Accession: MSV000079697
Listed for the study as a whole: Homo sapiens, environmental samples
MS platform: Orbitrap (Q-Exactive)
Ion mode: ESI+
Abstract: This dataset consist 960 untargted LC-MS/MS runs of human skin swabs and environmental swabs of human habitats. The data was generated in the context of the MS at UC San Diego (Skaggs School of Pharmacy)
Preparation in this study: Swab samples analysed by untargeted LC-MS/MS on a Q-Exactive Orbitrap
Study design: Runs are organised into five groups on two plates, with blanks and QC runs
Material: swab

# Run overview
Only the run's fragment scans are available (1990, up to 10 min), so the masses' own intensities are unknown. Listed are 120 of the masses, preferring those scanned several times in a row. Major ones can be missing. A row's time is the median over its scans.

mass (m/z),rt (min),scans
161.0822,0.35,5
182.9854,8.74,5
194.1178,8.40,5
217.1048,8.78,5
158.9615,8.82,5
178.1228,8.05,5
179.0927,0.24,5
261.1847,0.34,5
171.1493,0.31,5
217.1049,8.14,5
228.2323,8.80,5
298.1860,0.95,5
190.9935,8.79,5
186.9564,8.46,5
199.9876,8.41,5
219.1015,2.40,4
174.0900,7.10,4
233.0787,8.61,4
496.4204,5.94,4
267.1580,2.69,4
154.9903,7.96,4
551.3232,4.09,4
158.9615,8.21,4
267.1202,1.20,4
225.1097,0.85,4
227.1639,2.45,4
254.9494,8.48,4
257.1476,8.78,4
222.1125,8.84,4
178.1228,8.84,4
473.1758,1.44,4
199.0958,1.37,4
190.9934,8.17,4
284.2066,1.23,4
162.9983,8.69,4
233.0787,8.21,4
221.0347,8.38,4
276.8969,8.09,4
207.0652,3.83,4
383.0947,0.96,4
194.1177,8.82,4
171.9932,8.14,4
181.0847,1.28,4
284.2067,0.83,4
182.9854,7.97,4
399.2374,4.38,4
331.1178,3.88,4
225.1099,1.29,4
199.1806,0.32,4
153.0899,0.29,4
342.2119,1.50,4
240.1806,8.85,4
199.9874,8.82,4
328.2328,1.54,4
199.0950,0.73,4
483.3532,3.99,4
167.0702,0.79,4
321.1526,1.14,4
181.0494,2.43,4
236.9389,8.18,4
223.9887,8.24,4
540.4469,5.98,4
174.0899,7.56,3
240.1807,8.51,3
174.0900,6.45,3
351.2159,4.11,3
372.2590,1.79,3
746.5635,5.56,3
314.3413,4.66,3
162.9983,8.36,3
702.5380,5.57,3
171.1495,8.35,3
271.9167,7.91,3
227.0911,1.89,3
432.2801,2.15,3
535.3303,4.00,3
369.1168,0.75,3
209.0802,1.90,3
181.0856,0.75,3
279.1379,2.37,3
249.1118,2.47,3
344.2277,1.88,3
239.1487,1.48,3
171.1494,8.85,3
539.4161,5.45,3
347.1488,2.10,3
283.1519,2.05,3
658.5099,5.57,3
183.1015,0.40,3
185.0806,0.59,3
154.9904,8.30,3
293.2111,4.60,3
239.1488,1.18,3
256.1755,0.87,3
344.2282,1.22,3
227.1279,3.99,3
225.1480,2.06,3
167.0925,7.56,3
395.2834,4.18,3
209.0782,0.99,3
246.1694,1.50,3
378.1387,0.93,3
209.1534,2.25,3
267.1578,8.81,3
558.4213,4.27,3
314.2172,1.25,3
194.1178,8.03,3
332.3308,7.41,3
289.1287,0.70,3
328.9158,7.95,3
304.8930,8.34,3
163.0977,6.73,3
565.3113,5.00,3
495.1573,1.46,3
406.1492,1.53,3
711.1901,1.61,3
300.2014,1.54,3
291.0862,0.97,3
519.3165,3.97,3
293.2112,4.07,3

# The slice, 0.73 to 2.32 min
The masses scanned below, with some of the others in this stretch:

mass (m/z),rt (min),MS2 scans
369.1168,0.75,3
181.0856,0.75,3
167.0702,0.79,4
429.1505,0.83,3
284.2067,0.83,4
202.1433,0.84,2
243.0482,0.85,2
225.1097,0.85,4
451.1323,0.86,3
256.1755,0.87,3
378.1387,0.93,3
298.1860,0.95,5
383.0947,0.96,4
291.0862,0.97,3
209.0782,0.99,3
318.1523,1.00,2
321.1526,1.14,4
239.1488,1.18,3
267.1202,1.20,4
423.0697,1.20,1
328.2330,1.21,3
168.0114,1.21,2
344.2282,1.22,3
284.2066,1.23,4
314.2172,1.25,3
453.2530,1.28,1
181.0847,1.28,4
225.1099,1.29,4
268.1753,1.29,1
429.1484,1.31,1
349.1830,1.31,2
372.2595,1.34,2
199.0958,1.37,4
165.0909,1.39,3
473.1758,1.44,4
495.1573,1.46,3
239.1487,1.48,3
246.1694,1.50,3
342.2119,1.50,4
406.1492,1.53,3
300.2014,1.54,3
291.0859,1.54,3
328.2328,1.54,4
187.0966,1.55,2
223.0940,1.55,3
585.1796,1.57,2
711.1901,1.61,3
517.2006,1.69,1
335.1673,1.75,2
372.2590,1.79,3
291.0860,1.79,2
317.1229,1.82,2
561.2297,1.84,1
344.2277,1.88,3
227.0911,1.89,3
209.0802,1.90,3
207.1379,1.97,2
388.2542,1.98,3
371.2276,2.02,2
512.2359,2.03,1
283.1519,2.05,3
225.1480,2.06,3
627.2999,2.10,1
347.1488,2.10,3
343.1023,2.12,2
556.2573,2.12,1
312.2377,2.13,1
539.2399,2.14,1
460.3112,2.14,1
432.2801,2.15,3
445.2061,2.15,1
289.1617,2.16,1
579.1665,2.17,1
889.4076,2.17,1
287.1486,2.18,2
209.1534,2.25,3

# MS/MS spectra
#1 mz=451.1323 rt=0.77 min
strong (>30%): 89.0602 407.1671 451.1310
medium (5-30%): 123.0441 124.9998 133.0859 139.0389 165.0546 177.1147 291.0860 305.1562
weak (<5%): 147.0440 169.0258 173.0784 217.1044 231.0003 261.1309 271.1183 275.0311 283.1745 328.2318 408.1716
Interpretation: By mass alone: 139.0389 C7H7O3+, 123.0441 C7H7O2+, 89.0602 C4H9O2+. Commonly read as 89.0602 (polyethylene glycol unit), though other structures fit. No formula scored well. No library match.

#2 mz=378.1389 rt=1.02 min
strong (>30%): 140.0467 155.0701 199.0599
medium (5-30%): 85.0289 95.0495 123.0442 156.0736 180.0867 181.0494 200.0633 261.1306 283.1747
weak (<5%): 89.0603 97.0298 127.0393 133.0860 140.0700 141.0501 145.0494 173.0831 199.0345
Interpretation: Glucosyringic acid, COc1cc(C(=O)O)cc(OC)c1OC1OC(CO)C(O)C(O)C1O or a close isomer (C15H20O10, [M+NH4]+).
Structure candidates for C15H20O10 [M+NH4]+, most likely first: Glucosyringic acid, COc1cc(C(=O)O)cc(OC)c1OC1OC(CO)C(O)C(O)C1O 0.40; Benzoic acid + 1O, 2MeO, O-Hex, COc1cc(C(=O)OC2OC(CO)C(O)C(O)C2O)cc(OC)c1O 0.12; something else 0.48
Assigned peaks: m/z 85.0289 C4H5O2+; m/z 89.0603 C4H9O2+; m/z 95.0495 C6H7O+; m/z 123.0442 C7H7O2+; m/z 140.0467 C7H8O3+•; m/z 145.0494 C6H9O4+; m/z 155.0701 C8H11O3+; m/z 180.0867 C6H14NO5+; m/z 181.0494 C9H9O4+; m/z 199.0599 C9H11O5+

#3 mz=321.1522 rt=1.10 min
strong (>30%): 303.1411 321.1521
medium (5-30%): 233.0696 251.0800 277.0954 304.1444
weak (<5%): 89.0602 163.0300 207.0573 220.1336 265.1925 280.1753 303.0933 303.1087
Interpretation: Precursor loses H2O to 303.1411. Formula candidates: C18H25O3S+ 0.15. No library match.

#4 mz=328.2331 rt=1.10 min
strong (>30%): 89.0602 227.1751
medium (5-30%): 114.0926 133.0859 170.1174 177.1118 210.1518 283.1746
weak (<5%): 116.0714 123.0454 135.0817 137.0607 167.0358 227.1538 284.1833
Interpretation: Ion formula probably C14H34NO7+. This scan alone may not settle the call. Much of the strong signal is not assigned to this ion.

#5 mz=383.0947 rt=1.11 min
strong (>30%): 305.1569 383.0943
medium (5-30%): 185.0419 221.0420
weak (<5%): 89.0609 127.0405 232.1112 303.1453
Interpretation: Elutes with scan 2, and the two masses fit one molecule, C15H20O10, as [M+NH4]+ there and [M+Na]+ here. The ion is then C15H20NaO10+.

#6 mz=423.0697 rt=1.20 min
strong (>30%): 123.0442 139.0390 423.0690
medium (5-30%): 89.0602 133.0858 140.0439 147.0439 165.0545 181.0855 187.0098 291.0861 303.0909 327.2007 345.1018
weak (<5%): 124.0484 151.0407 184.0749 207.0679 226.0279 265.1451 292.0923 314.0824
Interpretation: By mass alone: 139.0390 C7H7O3+, 123.0442 C7H7O2+, 89.0602 C4H9O2+. Commonly read as 89.0602 (polyethylene glycol unit), though other structures fit. No formula scored well. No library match.

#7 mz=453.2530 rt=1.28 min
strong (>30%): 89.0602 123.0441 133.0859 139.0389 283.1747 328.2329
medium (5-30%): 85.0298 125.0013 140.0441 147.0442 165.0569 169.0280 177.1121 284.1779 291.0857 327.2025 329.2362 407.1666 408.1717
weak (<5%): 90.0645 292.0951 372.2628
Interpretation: By mass alone: 139.0389 C7H7O3+, 123.0441 C7H7O2+, 89.0602 C4H9O2+. Commonly read as 89.0602 (polyethylene glycol unit), though other structures fit. No formula scored well. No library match.

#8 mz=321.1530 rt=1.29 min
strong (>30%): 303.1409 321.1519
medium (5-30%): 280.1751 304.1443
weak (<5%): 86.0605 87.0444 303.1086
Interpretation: No formula scored well. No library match.

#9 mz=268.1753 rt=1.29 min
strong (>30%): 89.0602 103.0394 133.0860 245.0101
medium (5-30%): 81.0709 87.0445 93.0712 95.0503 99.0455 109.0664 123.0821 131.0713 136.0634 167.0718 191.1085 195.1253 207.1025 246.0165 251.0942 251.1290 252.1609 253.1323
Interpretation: C11H26NO6+; most likely C11H22O6 as [M+NH4]+. No structure assigned.

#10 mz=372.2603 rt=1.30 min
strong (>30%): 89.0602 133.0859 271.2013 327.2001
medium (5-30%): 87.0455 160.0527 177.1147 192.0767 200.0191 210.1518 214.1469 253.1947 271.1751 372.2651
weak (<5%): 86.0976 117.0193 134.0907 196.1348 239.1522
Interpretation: Composition C16H38NO8+; not identified further. This scan alone may not settle the call.

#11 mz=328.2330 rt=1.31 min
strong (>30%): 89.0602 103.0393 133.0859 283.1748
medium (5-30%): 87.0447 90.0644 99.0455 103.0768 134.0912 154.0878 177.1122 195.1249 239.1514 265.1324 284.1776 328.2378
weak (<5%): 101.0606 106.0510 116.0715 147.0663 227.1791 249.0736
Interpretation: C14H34NO7+; most likely C14H30O7 as [M+NH4]+. No structure assigned.
Structure candidates for C14H30O7 [M+NH4]+, most likely first: CCOCCOCCOCCOCCOCCOCCO 0.38; CCC(O)COCCOCCOCCOCCOCCO 0.04; something else 0.58
Assigned peaks: m/z 87.0447 C4H7O2+; m/z 89.0602 C4H9O2+; m/z 103.0393 C4H7O3+; m/z 283.1748 C12H27O7+ (C2H7N lost)

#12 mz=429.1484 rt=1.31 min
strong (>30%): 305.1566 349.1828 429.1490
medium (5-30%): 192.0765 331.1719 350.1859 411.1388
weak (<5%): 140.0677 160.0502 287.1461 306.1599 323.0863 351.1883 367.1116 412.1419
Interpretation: C14H31NaO11P+; most likely C14H31O11P as [M+Na]+. No structure assigned.
Structure candidates for C14H31O11P [M+Na]+, most likely first: O=P(O)(O)OCCOCCOCCOCCOCCOCCOCCO (in silico) 0.23; something else 0.77
Assigned peaks: m/z 305.1566 C12H26NaO7+; m/z 331.1719 C14H28NaO7+ (H3PO4 lost); m/z 349.1828 C14H30NaO8+ (HPO3 lost); m/z 411.1388 C14H29NaO10P+ (H2O lost); m/z 429.1490 C14H31NaO11P+ (precursor)

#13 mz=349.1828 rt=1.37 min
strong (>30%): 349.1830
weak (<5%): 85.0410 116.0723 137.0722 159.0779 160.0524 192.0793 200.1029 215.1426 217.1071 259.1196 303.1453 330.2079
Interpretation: Composition C14H30NaO8+; not identified further. Another ion of the same compound would help confirm this.

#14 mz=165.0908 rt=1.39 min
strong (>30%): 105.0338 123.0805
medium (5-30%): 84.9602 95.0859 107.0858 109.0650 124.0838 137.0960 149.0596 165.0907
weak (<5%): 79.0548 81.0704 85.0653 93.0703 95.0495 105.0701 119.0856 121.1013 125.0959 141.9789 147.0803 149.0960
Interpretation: Composition C10H13O2+; not identified further.
Assigned peaks: m/z 93.0703 C7H9+ (C3H4O2 lost); m/z 95.0859 C7H11+ (C3H2O2 lost); m/z 105.0338 C7H5O+ (C3H8O lost); m/z 107.0858 C8H11+ (C2H2O2 lost); m/z 109.0650 C7H9O+ (C3H4O lost); m/z 119.0856 C9H11+ (CH2O2 lost); m/z 123.0805 C8H11O+ (C2H2O lost); m/z 137.0960 C9H13O+ (CO lost); m/z 147.0803 C10H11O+ (H2O lost); m/z 149.0596 C9H9O2+ (CH4 lost); m/z 165.0907 C10H13O2+ (precursor)

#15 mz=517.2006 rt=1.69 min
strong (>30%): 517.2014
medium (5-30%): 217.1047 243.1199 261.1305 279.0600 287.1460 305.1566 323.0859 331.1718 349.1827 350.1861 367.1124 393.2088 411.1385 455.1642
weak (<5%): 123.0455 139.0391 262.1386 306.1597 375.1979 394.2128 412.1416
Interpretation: C18H39NaO13P+; most likely C18H39O13P as [M+Na]+. No structure assigned.
Structure candidates for C18H39O13P [M+Na]+, most likely first: O=P(O)(O)OCCOCCOCCOCCOCCOCCOCCOCCOCCO (in silico) 0.14; something else 0.86
Assigned peaks: m/z 139.0391 C7H7O3+; m/z 217.1047 C8H18NaO5+; m/z 243.1199 C10H20NaO5+; m/z 261.1305 C10H22NaO6+; m/z 279.0600 C8H17NaO7P+; m/z 287.1460 C12H24NaO6+; m/z 305.1566 C12H26NaO7+; m/z 323.0859 C10H21NaO8P+; m/z 331.1718 C14H28NaO7+; m/z 349.1827 C14H30NaO8+; m/z 367.1124 C12H25NaO9P+; m/z 375.1979 C16H32NaO8+; m/z 393.2088 C16H34NaO9+; m/z 411.1385 C14H29NaO10P+; m/z 455.1642 C16H33NaO11P+ (C2H6O2 lost); m/z 517.2014 C18H39NaO13P+ (precursor)

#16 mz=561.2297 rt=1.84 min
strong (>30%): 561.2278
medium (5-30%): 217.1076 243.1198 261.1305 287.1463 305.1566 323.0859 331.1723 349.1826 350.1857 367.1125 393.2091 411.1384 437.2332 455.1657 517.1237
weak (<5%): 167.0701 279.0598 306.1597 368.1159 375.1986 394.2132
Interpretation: Ion formula probably C20H43NaO14P+.
Assigned peaks: m/z 167.0701 C9H11O3+; m/z 217.1076 C10H17O5+; m/z 243.1198 C10H20NaO5+; m/z 261.1305 C10H22NaO6+; m/z 279.0598 C8H17NaO7P+; m/z 287.1463 C12H24NaO6+; m/z 305.1566 C12H26NaO7+; m/z 323.0859 C10H21NaO8P+; m/z 331.1723 C14H28NaO7+; m/z 349.1826 C14H30NaO8+; m/z 367.1125 C12H25NaO9P+; m/z 375.1986 C16H32NaO8+; m/z 393.2091 C16H34NaO9+; m/z 411.1384 C14H29NaO10P+; m/z 561.2278 C20H43NaO14P+ (precursor)

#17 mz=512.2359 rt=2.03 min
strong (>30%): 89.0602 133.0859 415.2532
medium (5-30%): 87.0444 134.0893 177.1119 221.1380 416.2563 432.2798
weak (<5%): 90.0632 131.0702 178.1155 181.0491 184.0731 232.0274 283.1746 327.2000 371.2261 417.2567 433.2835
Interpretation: Likely O=S(=O)(O)OCCOCCOCCOCCOCCOCCOCCOCCOCCO (C18H38O13S, [M+NH4]+). Likely class: Organic sulfuric acids and derivatives.
Structure candidates for C18H38O13S [M+NH4]+, most likely first: O=S(=O)(O)OCCOCCOCCOCCOCCOCCOCCOCCOCCO 0.71; something else 0.29
Assigned peaks: m/z 87.0444 C4H7O2+; m/z 89.0602 C4H9O2+ (piece *CCOCCO); m/z 221.1380 C10H21O5+ (piece *CCOCCOCCOCCOCCO); m/z 415.2532 C18H39O10+ (piece *OCCOCCOCCOCCOCCOCCOCCOCCOCCO)

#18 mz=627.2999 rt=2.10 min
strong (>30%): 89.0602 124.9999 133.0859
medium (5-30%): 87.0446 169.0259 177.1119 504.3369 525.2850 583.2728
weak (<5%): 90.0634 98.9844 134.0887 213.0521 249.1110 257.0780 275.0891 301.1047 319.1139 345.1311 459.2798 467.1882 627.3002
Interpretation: C24H52O16P+; most likely C24H51O16P as [M+H]+. No structure assigned.
Structure candidates for C24H51O16P [M+H]+, most likely first: O=P(O)(OCCOCCOCCOCCOCCOCCO)OCCOCCOCCOCCOCCOCCO (in silico) 0.07; O=P(O)(O)OCCOCCOCCOCCOCCOCCOCCOCCOCCOCCOCCOCCO (in silico) 0.07; something else 0.86
Assigned peaks: m/z 87.0446 C4H7O2+; m/z 89.0602 C4H9O2+; m/z 124.9999 C2H6O4P+; m/z 169.0259 C4H10O5P+; m/z 213.0521 C6H14O6P+; m/z 257.0780 C8H18O7P+; m/z 459.2798 C20H43O11+; m/z 583.2728 C22H48O15P+ (C2H4O lost); m/z 627.3002 C24H52O16P+ (precursor)

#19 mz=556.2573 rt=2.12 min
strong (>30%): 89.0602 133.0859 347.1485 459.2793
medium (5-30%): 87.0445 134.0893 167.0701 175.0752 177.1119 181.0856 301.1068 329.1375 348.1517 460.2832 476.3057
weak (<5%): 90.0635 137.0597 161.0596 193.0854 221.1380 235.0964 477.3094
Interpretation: By mass alone: 89.0602 C4H9O2+, 87.0445 C4H7O2+. Commonly read as 89.0602 (polyethylene glycol unit), though other structures fit. No formula scored well. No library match.

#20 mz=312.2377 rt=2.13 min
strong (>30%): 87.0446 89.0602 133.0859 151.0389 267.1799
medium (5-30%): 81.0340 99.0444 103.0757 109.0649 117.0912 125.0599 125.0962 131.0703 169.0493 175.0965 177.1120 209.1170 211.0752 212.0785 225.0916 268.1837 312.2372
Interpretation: C14H34NO6+; most likely C14H30O6 as [M+NH4]+. No structure assigned.
Assigned peaks: m/z 81.0340 C5H5O+; m/z 87.0446 C4H7O2+; m/z 89.0602 C4H9O2+; m/z 99.0444 C5H7O2+; m/z 103.0757 C5H11O2+; m/z 109.0649 C7H9O+; m/z 117.0912 C6H13O2+; m/z 125.0599 C7H9O2+; m/z 125.0962 C8H13O+; m/z 131.0703 C6H11O3+; m/z 267.1799 C12H27O6+ (C2H7N lost); m/z 312.2372 C14H34NO6+ (precursor)

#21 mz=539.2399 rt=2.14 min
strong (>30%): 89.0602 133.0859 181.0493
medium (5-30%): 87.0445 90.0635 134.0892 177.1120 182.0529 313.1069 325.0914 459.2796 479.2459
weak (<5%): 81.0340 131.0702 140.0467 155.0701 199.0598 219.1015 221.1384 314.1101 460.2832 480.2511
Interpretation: By mass alone: 89.0602 C4H9O2+, 87.0445 C4H7O2+. Commonly read as 89.0602 (polyethylene glycol unit), though other structures fit. No formula scored well. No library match.

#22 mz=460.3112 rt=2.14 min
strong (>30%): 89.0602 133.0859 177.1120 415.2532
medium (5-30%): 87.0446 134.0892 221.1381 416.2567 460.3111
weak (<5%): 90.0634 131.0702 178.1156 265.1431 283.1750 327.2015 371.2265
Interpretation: [M+NH4]+ of C20H42O10; best candidate, uncertain: PEG-10EO, CCOCCOCCOCCOCCOCCOCCOCCOCCOCCO. Likely class: Organooxygen compounds.
Structure candidates for C20H42O10 [M+NH4]+, most likely first: PEG-10EO, CCOCCOCCOCCOCCOCCOCCOCCOCCOCCO 0.55; something else 0.45
Assigned peaks: m/z 87.0446 C4H7O2+; m/z 89.0602 C4H9O2+; m/z 221.1381 C10H21O5+; m/z 415.2532 C18H39O10+ (C2H7N lost); m/z 460.3111 C20H46NO10+ (precursor)

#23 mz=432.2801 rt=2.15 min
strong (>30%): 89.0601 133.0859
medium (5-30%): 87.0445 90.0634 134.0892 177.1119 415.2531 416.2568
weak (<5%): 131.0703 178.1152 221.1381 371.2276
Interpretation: Likely Nonaethylene glycol, OCCOCCOCCOCCOCCOCCOCCOCCOCCO (C18H38O10, [M+NH4]+).
Structure candidates for C18H38O10 [M+NH4]+, most likely first: Nonaethylene glycol, OCCOCCOCCOCCOCCOCCOCCOCCOCCO 0.88; something else 0.12
Assigned peaks: m/z 87.0445 C4H7O2+; m/z 89.0601 C4H9O2+ (piece *CCOCCO); m/z 415.2531 C18H39O10+ (NH3 lost)

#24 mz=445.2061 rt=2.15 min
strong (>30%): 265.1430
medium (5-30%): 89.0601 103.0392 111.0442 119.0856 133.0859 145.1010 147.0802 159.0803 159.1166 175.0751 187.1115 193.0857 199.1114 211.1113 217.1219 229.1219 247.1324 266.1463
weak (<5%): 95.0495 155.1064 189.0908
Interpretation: C21H32O10, [M+H]+, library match (level 2). SMILES CC(C=CC1(O)C2(C)COC1(C)CC(OC1OC(CO)C(O)C(O)C1O)C2)=CC(=O)O Isomers are not excluded.
Assigned peaks: m/z 95.0495 C6H7O+; m/z 111.0442 C6H7O2+; m/z 119.0856 C9H11+; m/z 145.1010 C11H13+; m/z 147.0802 C10H11O+; m/z 159.0803 C11H11O+; m/z 159.1166 C12H15+; m/z 175.0751 C11H11O2+; m/z 187.1115 C13H15O+; m/z 189.0908 C12H13O2+; m/z 193.0857 C11H13O3+; m/z 199.1114 C14H15O+; m/z 211.1113 C15H15O+; m/z 217.1219 C14H17O2+; m/z 229.1219 C15H17O2+; m/z 247.1324 C15H19O3+; m/z 265.1430 C15H21O4+

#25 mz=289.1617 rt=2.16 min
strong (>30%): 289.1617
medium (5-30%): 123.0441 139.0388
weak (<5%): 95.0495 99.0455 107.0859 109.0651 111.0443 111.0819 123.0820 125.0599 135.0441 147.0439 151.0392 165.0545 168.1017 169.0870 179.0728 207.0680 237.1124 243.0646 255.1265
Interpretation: Composition C12H26NaO6+; not identified further. Another ion of the same compound would help confirm this.

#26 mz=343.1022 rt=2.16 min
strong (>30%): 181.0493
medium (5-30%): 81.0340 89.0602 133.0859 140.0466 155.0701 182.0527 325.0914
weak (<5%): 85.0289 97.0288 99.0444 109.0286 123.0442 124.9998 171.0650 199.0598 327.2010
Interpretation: [M+H-H2O]+ of C15H20O10; a weak lead is COc1cc(C(=O)OCC2OC(O)C(O)C(O)C2O)cc(OC)c1O or something close to it.
Structure candidates for C15H20O10 [M+H-H2O]+, most likely first: COc1cc(C(=O)OCC2OC(O)C(O)C(O)C2O)cc(OC)c1O 0.38; Benzoic acid + 1O, 2MeO, O-Hex, COc1cc(C(=O)OC2OC(CO)C(O)C(O)C2O)cc(OC)c1O 0.09; something else 0.53
Assigned peaks: m/z 81.0340 C5H5O+; m/z 89.0602 C4H9O2+; m/z 109.0286 C6H5O2+; m/z 155.0701 C8H11O3+; m/z 181.0493 C9H9O4+; m/z 325.0914 C15H17O8+ (H2O lost)

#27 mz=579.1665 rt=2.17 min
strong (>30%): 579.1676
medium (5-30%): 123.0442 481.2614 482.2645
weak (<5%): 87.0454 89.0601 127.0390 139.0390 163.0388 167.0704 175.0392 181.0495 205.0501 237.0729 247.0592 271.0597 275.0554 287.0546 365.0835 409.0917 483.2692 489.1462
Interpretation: Ion formula probably C25H32NaO14+.
Structure candidates for C25H32O14 [M+Na]+, most likely first: COc1cc(C(O)C(O)CO)ccc1OC1OC(COC(=O)c2cc(OC)c(O)c(OC)c2)C(O)C(O)C1O (in silico) 0.12; something else 0.88
Assigned peaks: m/z 89.0601 C4H9O2+; m/z 123.0442 C7H7O2+; m/z 127.0390 C6H7O3+; m/z 139.0390 C7H7O3+; m/z 163.0388 C9H7O3+; m/z 167.0704 C9H11O3+; m/z 175.0392 C10H7O3+; m/z 181.0495 C9H9O4+; m/z 205.0501 C11H9O4+; m/z 237.0729 C10H14NaO5+; m/z 247.0592 C13H11O5+; m/z 271.0597 C15H11O5+; m/z 275.0554 C14H11O6+; m/z 287.0546 C15H11O6+; m/z 365.0835 C15H18NaO9+; m/z 409.0917 C22H17O8+; m/z 579.1676 C25H32NaO14+ (precursor)

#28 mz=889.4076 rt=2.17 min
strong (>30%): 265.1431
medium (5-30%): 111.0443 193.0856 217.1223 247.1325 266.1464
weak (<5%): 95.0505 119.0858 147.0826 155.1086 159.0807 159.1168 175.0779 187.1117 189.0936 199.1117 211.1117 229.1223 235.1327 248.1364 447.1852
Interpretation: Elutes with scan 24, and the two masses fit one molecule, C21H32O10, as [M+H]+ there and [2M+H]+ here. That would make the ion C42H65O20+.
Assigned peaks: m/z 111.0443 C6H7O2+; m/z 193.0856 C11H13O3+; m/z 199.1117 C14H15O+; m/z 217.1223 C14H17O2+; m/z 247.1325 C15H19O3+; m/z 265.1431 C15H21O4+

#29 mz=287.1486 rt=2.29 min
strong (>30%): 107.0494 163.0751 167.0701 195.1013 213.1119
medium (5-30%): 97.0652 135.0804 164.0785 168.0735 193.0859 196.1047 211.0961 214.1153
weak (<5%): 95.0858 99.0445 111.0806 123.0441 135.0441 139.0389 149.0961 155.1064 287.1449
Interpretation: C14H23O6+; most likely C14H22O6 as [M+H]+. No structure assigned.
Structure candidates for C14H22O6 [M+H]+, most likely first: COc1cc(CCCO)cc(OC)c1OC(CO)CO 0.14; something else 0.86
Assigned peaks: m/z 97.0652 C6H9O+; m/z 107.0494 C7H7O+; m/z 135.0804 C9H11O+; m/z 167.0701 C9H11O3+; m/z 193.0859 C11H13O3+; m/z 195.1013 C11H15O3+ (C3H8O3 lost); m/z 211.0961 C11H15O4+ (C3H8O2 lost); m/z 213.1119 C11H17O4+ (C3H6O2 lost)

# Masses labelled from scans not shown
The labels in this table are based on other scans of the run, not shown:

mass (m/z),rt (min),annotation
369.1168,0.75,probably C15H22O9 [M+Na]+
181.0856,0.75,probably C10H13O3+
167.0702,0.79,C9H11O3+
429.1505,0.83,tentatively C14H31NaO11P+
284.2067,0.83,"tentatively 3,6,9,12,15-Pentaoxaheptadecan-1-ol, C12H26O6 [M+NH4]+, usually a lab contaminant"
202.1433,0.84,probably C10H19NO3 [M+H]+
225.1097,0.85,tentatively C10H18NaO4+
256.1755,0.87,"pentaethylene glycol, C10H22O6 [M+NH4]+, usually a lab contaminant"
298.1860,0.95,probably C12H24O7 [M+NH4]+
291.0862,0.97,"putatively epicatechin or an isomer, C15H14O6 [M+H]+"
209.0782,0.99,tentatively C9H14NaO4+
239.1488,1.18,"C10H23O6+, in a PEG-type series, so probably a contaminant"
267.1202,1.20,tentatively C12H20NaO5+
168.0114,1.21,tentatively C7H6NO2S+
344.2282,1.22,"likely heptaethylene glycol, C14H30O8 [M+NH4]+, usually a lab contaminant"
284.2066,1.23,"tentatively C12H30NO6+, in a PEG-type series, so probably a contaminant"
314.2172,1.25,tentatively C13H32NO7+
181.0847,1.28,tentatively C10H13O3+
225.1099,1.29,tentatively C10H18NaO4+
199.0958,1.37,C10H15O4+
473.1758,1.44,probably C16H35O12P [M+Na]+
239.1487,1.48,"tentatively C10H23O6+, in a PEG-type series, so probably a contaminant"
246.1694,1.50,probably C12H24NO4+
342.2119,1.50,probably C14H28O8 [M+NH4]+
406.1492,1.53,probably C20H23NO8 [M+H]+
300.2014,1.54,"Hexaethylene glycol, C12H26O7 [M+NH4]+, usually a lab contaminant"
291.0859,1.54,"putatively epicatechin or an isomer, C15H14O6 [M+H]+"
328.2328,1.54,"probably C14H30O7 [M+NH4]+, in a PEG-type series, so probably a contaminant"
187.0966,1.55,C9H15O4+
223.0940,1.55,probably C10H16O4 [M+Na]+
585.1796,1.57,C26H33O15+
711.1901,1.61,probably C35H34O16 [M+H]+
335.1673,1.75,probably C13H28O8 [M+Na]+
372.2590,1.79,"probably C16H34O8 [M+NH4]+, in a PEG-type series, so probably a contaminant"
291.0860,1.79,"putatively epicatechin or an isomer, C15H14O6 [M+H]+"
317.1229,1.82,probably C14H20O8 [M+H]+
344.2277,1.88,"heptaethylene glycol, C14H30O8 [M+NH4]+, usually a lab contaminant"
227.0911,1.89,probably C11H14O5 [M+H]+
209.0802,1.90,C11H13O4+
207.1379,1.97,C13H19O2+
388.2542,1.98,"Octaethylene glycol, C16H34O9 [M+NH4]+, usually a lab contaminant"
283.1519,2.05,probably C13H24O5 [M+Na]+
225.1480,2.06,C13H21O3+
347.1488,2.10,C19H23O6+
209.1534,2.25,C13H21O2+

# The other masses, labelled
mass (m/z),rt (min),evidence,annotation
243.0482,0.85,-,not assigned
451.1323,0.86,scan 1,not assigned
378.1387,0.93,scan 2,"Glucosyringic acid or an isomer, C15H20O10 [M+NH4]+"
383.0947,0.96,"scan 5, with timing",probably [M+Na]+ of the molecule that gives 378.1387 (Glucosyringic acid or an isomer)
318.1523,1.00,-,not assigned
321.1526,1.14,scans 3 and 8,not assigned
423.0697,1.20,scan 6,not assigned
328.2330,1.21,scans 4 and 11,"probably C14H30O7 [M+NH4]+, in a PEG-type series, so probably a contaminant"
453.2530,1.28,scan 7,not assigned
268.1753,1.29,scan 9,probably C11H22O6 [M+NH4]+
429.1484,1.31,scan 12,probably C14H31O11P [M+Na]+
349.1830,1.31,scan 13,probably C14H30NaO8+
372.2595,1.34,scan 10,"probably C16H38NO8+, in a PEG-type series, so probably a contaminant"
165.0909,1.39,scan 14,C10H13O2+
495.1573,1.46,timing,probably [M+2Na-H]+ of the molecule that gives 473.1758 (C16H35O12P)
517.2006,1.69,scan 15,probably C18H39O13P [M+Na]+
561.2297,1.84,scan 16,tentatively C20H43NaO14P+
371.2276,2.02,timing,"probably [M+H]+ of the molecule that gives 388.2542 (Octaethylene glycol), usually a lab contaminant"
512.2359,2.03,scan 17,"likely O=S(=O)(O)OCCOCCOCCOCCOCCOCCOCCOCCOCCO, C18H38O13S [M+NH4]+, usually a lab contaminant"
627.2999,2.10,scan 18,"probably C24H51O16P [M+H]+, in a PEG-type series, so probably a contaminant"
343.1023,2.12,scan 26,"tentatively COc1cc(C(=O)OCC2OC(O)C(O)C(O)C2O)cc(OC)c1O or an isomer, C15H20O10 [M+H-H2O]+"
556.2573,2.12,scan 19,not assigned
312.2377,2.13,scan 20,probably C14H30O6 [M+NH4]+
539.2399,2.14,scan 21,not assigned
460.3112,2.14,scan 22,"tentatively PEG-10EO, C20H42O10 [M+NH4]+, usually a lab contaminant"
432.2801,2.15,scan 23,"likely Nonaethylene glycol, C18H38O10 [M+NH4]+, usually a lab contaminant"
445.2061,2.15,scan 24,"putatively CC(C=CC1(O)C2(C)COC1(C)CC(OC1OC(CO)C(O)C(O)C1O)C2)=CC(=O)O or an isomer, C21H32O10 [M+H]+"
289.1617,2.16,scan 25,probably C12H26NaO6+
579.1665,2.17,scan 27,tentatively C25H32NaO14+
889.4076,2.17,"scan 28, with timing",probably [2M+H]+ of the molecule that gives 445.2061 (C21H32O10)
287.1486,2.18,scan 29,probably C14H22O6 [M+H]+

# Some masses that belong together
- At 0.93 min, 2 masses probably come from one molecule, Glucosyringic acid or an isomer (C15H20O10): 378.1387 [M+NH4]+ and 383.0947 [M+Na]+.
- At 1.44 min, 2 masses probably come from one molecule, C16H35O12P: 473.1758 [M+Na]+ and 495.1573 [M+2Na-H]+.
- At 1.98 min, 2 masses probably come from one molecule, Octaethylene glycol (C16H34O9), usually a lab contaminant: 388.2542 [M+NH4]+ and 371.2276 [M+H]+.
- At 2.15 min, 2 masses probably come from one molecule, putatively CC(C=CC1(O)C2(C)COC1(C)CC(OC1OC(CO)C(O)C(O)C1O)C2)=CC(=O)O or an isomer (C21H32O10): 445.2061 [M+H]+ and 889.4076 [2M+H]+.